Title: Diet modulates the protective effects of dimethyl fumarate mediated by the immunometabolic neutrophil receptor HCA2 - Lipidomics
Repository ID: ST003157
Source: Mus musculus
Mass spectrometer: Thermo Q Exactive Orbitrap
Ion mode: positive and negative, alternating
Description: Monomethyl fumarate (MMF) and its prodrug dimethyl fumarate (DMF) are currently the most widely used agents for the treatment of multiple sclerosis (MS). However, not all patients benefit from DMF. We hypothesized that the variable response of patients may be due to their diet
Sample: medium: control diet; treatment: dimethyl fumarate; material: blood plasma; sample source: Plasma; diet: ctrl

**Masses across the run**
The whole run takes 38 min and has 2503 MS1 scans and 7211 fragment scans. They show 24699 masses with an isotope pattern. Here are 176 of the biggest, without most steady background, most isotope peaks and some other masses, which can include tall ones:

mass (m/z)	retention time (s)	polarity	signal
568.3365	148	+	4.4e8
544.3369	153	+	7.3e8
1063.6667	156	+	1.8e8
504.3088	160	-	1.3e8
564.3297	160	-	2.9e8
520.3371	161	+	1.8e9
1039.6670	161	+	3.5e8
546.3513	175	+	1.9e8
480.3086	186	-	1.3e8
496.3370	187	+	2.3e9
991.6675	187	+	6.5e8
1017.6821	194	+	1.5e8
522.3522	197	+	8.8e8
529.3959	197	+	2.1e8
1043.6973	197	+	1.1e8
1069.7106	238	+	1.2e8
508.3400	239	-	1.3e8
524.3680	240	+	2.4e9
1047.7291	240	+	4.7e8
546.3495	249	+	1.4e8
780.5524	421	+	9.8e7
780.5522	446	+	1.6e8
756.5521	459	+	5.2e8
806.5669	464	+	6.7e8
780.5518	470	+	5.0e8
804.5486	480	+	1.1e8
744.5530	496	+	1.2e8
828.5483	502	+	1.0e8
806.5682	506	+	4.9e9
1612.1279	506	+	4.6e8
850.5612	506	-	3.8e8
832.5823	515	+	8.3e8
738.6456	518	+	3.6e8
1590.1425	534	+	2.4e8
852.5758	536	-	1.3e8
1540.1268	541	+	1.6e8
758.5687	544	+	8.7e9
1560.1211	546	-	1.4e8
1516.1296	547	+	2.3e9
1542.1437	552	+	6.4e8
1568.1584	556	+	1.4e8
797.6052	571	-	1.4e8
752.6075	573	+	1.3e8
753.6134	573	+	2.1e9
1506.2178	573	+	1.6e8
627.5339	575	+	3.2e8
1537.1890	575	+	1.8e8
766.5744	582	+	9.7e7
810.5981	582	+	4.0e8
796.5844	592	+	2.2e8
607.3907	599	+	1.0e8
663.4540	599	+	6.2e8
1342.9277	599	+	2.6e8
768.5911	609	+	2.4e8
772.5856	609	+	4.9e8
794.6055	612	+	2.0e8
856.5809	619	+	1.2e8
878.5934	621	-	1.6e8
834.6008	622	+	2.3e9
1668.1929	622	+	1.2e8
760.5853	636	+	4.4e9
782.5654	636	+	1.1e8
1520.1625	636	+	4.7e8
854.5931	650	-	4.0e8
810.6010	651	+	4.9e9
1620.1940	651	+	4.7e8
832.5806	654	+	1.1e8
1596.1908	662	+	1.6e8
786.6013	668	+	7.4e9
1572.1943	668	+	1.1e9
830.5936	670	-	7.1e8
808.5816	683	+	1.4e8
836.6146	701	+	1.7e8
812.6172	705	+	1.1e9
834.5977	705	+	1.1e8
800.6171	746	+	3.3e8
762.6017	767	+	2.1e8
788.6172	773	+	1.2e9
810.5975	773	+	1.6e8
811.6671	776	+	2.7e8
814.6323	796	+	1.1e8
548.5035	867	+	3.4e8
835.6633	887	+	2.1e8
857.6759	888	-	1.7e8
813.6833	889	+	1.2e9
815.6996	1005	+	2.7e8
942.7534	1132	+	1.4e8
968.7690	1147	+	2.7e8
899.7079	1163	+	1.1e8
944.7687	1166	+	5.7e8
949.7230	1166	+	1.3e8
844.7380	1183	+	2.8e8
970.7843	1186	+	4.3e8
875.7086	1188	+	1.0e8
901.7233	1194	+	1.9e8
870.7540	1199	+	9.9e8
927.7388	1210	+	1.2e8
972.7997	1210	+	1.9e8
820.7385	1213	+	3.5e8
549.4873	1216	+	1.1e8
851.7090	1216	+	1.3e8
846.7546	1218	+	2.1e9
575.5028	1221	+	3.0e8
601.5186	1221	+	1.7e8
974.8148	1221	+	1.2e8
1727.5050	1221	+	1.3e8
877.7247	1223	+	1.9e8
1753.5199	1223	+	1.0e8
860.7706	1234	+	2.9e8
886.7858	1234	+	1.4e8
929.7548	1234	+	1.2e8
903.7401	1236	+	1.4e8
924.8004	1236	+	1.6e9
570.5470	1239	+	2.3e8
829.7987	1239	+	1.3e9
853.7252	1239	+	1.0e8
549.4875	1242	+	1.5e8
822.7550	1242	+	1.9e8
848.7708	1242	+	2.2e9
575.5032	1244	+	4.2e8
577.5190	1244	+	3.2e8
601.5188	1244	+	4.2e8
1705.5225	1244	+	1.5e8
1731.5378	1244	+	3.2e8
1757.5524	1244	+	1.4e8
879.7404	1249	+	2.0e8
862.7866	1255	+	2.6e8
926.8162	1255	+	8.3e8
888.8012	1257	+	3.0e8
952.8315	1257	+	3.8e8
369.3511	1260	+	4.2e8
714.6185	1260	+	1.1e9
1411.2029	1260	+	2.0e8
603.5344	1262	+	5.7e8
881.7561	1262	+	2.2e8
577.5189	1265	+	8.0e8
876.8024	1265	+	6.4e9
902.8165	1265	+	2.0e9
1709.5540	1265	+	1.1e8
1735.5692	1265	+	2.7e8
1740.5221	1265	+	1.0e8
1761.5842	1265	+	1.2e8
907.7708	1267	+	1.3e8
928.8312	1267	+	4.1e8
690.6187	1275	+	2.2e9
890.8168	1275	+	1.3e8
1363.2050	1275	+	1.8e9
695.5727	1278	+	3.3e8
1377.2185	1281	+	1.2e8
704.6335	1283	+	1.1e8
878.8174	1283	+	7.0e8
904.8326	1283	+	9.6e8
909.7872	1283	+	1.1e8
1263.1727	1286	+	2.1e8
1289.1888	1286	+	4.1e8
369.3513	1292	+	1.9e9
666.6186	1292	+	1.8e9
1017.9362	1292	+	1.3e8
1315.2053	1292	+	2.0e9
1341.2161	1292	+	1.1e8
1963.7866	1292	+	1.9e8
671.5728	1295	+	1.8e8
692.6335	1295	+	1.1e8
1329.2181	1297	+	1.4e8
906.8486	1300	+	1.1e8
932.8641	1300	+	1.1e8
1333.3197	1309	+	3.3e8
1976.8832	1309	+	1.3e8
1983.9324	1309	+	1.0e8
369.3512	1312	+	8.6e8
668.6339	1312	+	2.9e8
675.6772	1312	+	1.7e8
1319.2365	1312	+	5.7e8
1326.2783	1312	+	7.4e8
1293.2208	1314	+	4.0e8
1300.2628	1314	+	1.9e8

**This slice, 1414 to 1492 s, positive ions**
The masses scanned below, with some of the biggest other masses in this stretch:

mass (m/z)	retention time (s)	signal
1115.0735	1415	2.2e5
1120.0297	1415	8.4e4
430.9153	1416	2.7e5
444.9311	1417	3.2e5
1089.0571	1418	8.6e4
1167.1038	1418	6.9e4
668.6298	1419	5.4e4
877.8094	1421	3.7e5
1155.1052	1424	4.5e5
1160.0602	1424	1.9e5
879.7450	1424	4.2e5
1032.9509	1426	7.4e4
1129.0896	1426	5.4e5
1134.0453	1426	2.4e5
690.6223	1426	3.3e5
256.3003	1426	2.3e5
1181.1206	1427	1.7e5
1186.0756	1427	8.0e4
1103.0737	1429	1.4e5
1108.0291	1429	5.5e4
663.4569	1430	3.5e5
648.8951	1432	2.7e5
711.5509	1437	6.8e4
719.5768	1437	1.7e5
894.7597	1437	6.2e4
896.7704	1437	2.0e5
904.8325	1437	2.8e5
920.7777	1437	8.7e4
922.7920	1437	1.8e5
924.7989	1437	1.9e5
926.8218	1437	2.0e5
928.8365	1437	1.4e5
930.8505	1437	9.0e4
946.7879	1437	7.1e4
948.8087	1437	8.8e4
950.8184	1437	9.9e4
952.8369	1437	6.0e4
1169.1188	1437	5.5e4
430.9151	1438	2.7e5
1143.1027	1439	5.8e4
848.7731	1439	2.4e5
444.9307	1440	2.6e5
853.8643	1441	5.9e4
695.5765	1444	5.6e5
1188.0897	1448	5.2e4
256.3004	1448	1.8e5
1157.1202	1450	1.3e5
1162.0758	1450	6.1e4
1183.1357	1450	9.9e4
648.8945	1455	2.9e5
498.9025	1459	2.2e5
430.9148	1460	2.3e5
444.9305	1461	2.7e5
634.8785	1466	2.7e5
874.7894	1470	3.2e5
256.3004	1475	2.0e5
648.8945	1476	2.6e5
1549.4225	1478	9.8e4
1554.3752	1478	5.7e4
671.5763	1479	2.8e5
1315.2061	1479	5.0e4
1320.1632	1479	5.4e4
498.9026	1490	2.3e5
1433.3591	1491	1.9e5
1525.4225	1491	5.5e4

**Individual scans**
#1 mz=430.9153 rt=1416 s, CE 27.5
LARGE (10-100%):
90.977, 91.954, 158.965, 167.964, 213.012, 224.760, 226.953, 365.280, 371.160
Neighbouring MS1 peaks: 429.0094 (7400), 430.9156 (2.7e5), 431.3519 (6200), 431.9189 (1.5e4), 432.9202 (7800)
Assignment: Reads as salt cluster ion.

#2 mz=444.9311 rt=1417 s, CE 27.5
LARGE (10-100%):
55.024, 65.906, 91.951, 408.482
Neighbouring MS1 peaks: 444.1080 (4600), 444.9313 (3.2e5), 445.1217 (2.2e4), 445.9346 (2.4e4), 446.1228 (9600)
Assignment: Reads as inorganic or metal-containing ion.

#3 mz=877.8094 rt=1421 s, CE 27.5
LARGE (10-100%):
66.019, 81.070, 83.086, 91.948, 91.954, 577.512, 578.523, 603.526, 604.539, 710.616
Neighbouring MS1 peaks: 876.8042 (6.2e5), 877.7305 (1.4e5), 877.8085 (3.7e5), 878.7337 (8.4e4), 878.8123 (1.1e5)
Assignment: Tentative composition C55H106NO6+. What was isolated is the M+1 isotope of that ion.

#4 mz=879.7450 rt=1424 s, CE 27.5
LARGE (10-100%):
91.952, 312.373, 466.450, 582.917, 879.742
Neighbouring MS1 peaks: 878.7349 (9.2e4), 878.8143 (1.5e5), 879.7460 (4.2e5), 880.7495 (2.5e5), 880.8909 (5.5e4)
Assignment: Composition C55H100NaO6+; not identified further. This ion alone may not settle the call. Some main peaks are unassigned, so the spectrum may be mixed.

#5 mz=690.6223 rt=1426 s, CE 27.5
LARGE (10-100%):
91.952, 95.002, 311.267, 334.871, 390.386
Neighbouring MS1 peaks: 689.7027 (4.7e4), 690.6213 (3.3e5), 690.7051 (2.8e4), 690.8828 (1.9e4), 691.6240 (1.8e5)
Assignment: Composition C47H80NO2+; not identified further. A better scan would help confirm this. Some main peaks are unassigned, so the spectrum may be mixed.

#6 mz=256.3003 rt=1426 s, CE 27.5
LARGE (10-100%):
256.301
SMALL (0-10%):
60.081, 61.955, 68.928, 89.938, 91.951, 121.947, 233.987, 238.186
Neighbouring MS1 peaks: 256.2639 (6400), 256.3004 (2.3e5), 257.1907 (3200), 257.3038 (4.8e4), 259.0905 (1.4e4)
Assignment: Tentative composition C17H38N+.

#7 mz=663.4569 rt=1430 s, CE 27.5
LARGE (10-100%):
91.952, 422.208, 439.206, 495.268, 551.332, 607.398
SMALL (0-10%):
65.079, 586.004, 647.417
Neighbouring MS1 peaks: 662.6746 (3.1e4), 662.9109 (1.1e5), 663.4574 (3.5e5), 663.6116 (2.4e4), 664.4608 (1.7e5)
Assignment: Likely Tris(2,4-di-tert-butylphenyl)phosphate, CC(C)(C)c1ccc(OP(=O)(Oc2ccc(C(C)(C)C)cc2C(C)(C)C)Oc2ccc(C(C)(C)C)cc2C(C)(C)C)c(C(C)(C)C)c1 or a close isomer (C42H63O4P, [M+H]+). Likely class: Organic phosphoric acids and derivatives.
Possible structures for C42H63O4P [M+H]+ (probability): Tris(2,4-di-tert-butylphenyl)phosphate, CC(C)(C)c1ccc(OP(=O)(Oc2ccc(C(C)(C)C)cc2C(C)(C)C)Oc2ccc(C(C)(C)C)cc2C(C)(C)C)c(C(C)(C)C)c1 (0.39); tris(3,5-ditert-butylphenyl) phosphate, CC(C)(C)c1cc(OP(=O)(Oc2cc(C(C)(C)C)cc(C(C)(C)C)c2)Oc2cc(C(C)(C)C)cc(C(C)(C)C)c2)cc(C(C)(C)C)c1 (0.04); something else (0.57)
Annotated peaks: 439.206 C26H32O4P+; 495.268 C30H40O4P+ loss of C12H24; 551.332 C34H48O4P+ loss of C8H16; 607.398 C38H56O4P+ loss of C4H8

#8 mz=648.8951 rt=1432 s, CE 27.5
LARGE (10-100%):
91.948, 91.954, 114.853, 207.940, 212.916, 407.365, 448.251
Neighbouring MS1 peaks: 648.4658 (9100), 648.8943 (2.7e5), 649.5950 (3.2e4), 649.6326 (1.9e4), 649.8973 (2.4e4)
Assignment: Reads as inorganic or metal-containing ion.

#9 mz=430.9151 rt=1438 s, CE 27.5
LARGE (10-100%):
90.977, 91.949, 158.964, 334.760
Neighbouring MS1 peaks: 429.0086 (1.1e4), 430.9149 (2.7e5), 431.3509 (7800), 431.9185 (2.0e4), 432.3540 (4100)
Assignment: Reads as salt cluster ion.

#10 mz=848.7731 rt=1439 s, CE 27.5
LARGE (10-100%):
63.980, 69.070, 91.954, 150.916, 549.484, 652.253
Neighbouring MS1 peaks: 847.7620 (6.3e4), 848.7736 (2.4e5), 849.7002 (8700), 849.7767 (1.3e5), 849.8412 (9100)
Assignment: Tentative composition C53H102NO6+. Some main peaks are unassigned, so the spectrum may be mixed.

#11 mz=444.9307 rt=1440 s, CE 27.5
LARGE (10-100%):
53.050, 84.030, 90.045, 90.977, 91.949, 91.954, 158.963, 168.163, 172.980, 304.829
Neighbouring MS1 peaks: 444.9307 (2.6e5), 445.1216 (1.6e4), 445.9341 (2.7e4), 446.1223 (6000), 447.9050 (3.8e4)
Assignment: Reads as inorganic or metal-containing ion.

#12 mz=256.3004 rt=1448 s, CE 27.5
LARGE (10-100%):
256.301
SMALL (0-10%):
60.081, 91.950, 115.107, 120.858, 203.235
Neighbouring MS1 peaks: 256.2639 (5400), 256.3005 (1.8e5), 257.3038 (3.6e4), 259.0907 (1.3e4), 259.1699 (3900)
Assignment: Composition C17H38N+; not identified further.

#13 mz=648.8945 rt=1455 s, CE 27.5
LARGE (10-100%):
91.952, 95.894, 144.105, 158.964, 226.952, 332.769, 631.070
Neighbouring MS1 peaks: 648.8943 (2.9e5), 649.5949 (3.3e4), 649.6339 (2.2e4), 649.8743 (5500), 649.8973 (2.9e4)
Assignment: Reads as inorganic or metal-containing ion.

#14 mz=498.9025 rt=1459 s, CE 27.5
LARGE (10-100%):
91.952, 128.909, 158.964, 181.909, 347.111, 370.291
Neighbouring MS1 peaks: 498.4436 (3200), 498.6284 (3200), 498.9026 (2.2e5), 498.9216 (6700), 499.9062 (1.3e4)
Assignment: Reads as salt cluster ion.

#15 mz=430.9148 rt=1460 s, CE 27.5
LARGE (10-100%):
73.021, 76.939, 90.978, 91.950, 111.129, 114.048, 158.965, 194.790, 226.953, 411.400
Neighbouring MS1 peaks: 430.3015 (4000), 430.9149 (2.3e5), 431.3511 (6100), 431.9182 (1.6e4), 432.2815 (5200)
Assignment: Reads as salt cluster ion.

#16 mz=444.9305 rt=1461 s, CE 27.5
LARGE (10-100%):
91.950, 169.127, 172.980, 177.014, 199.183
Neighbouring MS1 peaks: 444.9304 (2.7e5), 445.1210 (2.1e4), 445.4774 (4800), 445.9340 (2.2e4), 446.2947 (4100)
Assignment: Reads as inorganic or metal-containing ion. A better scan would help confirm this.

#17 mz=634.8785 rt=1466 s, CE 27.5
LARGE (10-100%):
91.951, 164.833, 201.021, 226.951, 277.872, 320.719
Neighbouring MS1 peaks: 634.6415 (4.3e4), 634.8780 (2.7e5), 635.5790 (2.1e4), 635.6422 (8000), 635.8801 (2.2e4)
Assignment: Reads as salt cluster ion.

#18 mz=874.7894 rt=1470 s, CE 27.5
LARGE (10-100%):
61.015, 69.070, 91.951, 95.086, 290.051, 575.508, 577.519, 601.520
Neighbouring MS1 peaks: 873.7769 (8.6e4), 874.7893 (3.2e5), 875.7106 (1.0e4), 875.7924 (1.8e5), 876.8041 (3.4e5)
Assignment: Tentative composition C55H104NO6+. A better scan would help confirm this.
Annotated peaks: 69.070 C5H9+; 95.086 C7H11+; 575.508 C37H67O4+; 577.519 C37H69O4+; 601.520 C39H69O4+

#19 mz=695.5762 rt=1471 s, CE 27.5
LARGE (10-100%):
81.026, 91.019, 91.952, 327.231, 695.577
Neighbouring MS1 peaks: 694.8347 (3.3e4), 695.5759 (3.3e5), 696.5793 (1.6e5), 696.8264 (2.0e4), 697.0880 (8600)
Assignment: Probably CE 20:4, C47H76O2, as [M+Na]+. A better scan would help confirm this.

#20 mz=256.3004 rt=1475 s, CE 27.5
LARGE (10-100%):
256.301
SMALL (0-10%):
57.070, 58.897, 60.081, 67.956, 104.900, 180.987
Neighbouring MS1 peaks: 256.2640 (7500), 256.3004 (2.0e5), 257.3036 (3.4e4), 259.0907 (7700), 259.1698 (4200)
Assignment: [M]+ of C17H38N; a weak lead is Trimethyltetradecylammonium, CCCCCCCCCCCCCC[N+](C)(C)C or something close to it.

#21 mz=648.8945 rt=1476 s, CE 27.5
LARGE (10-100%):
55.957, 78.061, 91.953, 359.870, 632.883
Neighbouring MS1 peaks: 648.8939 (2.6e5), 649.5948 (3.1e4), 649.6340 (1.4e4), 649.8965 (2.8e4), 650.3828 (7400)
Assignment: Reads as inorganic or metal-containing ion.

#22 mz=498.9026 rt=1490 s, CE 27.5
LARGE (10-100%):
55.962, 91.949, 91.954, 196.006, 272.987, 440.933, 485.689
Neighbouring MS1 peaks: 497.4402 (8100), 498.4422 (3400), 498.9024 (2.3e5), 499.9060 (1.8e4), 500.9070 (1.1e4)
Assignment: Reads as salt cluster ion.

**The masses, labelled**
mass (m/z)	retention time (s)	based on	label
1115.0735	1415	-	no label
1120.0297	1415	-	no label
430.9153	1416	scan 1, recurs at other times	probably a salt cluster ion (perhaps background, or a peak's tail)
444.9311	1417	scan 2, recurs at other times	probably an inorganic or metal-containing ion (perhaps background, or a peak's tail)
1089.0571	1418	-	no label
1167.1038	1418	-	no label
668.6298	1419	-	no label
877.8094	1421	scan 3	perhaps an isotope peak of C55H106NO6+
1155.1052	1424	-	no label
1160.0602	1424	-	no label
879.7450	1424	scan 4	probably C55H100NaO6+ (the spectrum may be mixed)
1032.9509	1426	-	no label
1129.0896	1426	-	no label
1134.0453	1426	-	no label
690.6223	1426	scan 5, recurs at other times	probably C47H80NO2+ (the spectrum may be mixed) (perhaps background, or a peak's tail)
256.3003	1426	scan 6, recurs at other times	tentatively C17H38N+ (perhaps background, or a peak's tail)
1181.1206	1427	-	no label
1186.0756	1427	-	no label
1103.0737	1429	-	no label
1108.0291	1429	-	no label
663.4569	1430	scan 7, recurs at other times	likely Tris(2,4-di-tert-butylphenyl)phosphate or an isomer, C42H63O4P [M+H]+, usually a lab contaminant (perhaps background, or a peak's tail)
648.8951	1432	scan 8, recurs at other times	probably an inorganic or metal-containing ion (perhaps background, or a peak's tail)
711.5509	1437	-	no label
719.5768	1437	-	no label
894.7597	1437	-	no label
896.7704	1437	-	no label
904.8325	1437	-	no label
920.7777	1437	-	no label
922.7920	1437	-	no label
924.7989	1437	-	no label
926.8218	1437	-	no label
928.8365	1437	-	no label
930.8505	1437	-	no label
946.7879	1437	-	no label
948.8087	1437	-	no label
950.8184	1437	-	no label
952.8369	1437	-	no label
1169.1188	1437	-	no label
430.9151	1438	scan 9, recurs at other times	probably a salt cluster ion (perhaps background, or a peak's tail)
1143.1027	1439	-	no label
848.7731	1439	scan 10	tentatively C53H102NO6+ (the spectrum may be mixed)
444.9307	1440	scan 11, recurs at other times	probably an inorganic or metal-containing ion (perhaps background, or a peak's tail)
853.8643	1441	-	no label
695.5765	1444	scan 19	likely CE 20:4, C47H76O2 [M+Na]+
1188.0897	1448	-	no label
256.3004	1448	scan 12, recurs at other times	probably C17H38N+ (perhaps background, or a peak's tail)
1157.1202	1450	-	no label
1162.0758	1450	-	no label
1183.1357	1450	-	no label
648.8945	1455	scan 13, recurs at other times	probably an inorganic or metal-containing ion (perhaps background, or a peak's tail)
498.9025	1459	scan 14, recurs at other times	probably a salt cluster ion (perhaps background, or a peak's tail)
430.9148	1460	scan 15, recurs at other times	probably a salt cluster ion (perhaps background, or a peak's tail)
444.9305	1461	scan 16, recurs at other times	probably an inorganic or metal-containing ion (perhaps background, or a peak's tail)
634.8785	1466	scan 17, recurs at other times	probably a salt cluster ion (perhaps background, or a peak's tail)
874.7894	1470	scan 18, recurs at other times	tentatively C55H104NO6+ (perhaps background, or a peak's tail)
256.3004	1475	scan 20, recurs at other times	tentatively Trimethyltetradecylammonium or an isomer, C17H38N [M]+, usually a lab contaminant (perhaps background, or a peak's tail)
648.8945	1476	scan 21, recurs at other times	probably an inorganic or metal-containing ion (perhaps background, or a peak's tail)
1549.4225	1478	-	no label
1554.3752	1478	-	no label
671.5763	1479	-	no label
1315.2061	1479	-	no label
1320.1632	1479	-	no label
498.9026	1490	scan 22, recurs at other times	probably a salt cluster ion (perhaps background, or a peak's tail)
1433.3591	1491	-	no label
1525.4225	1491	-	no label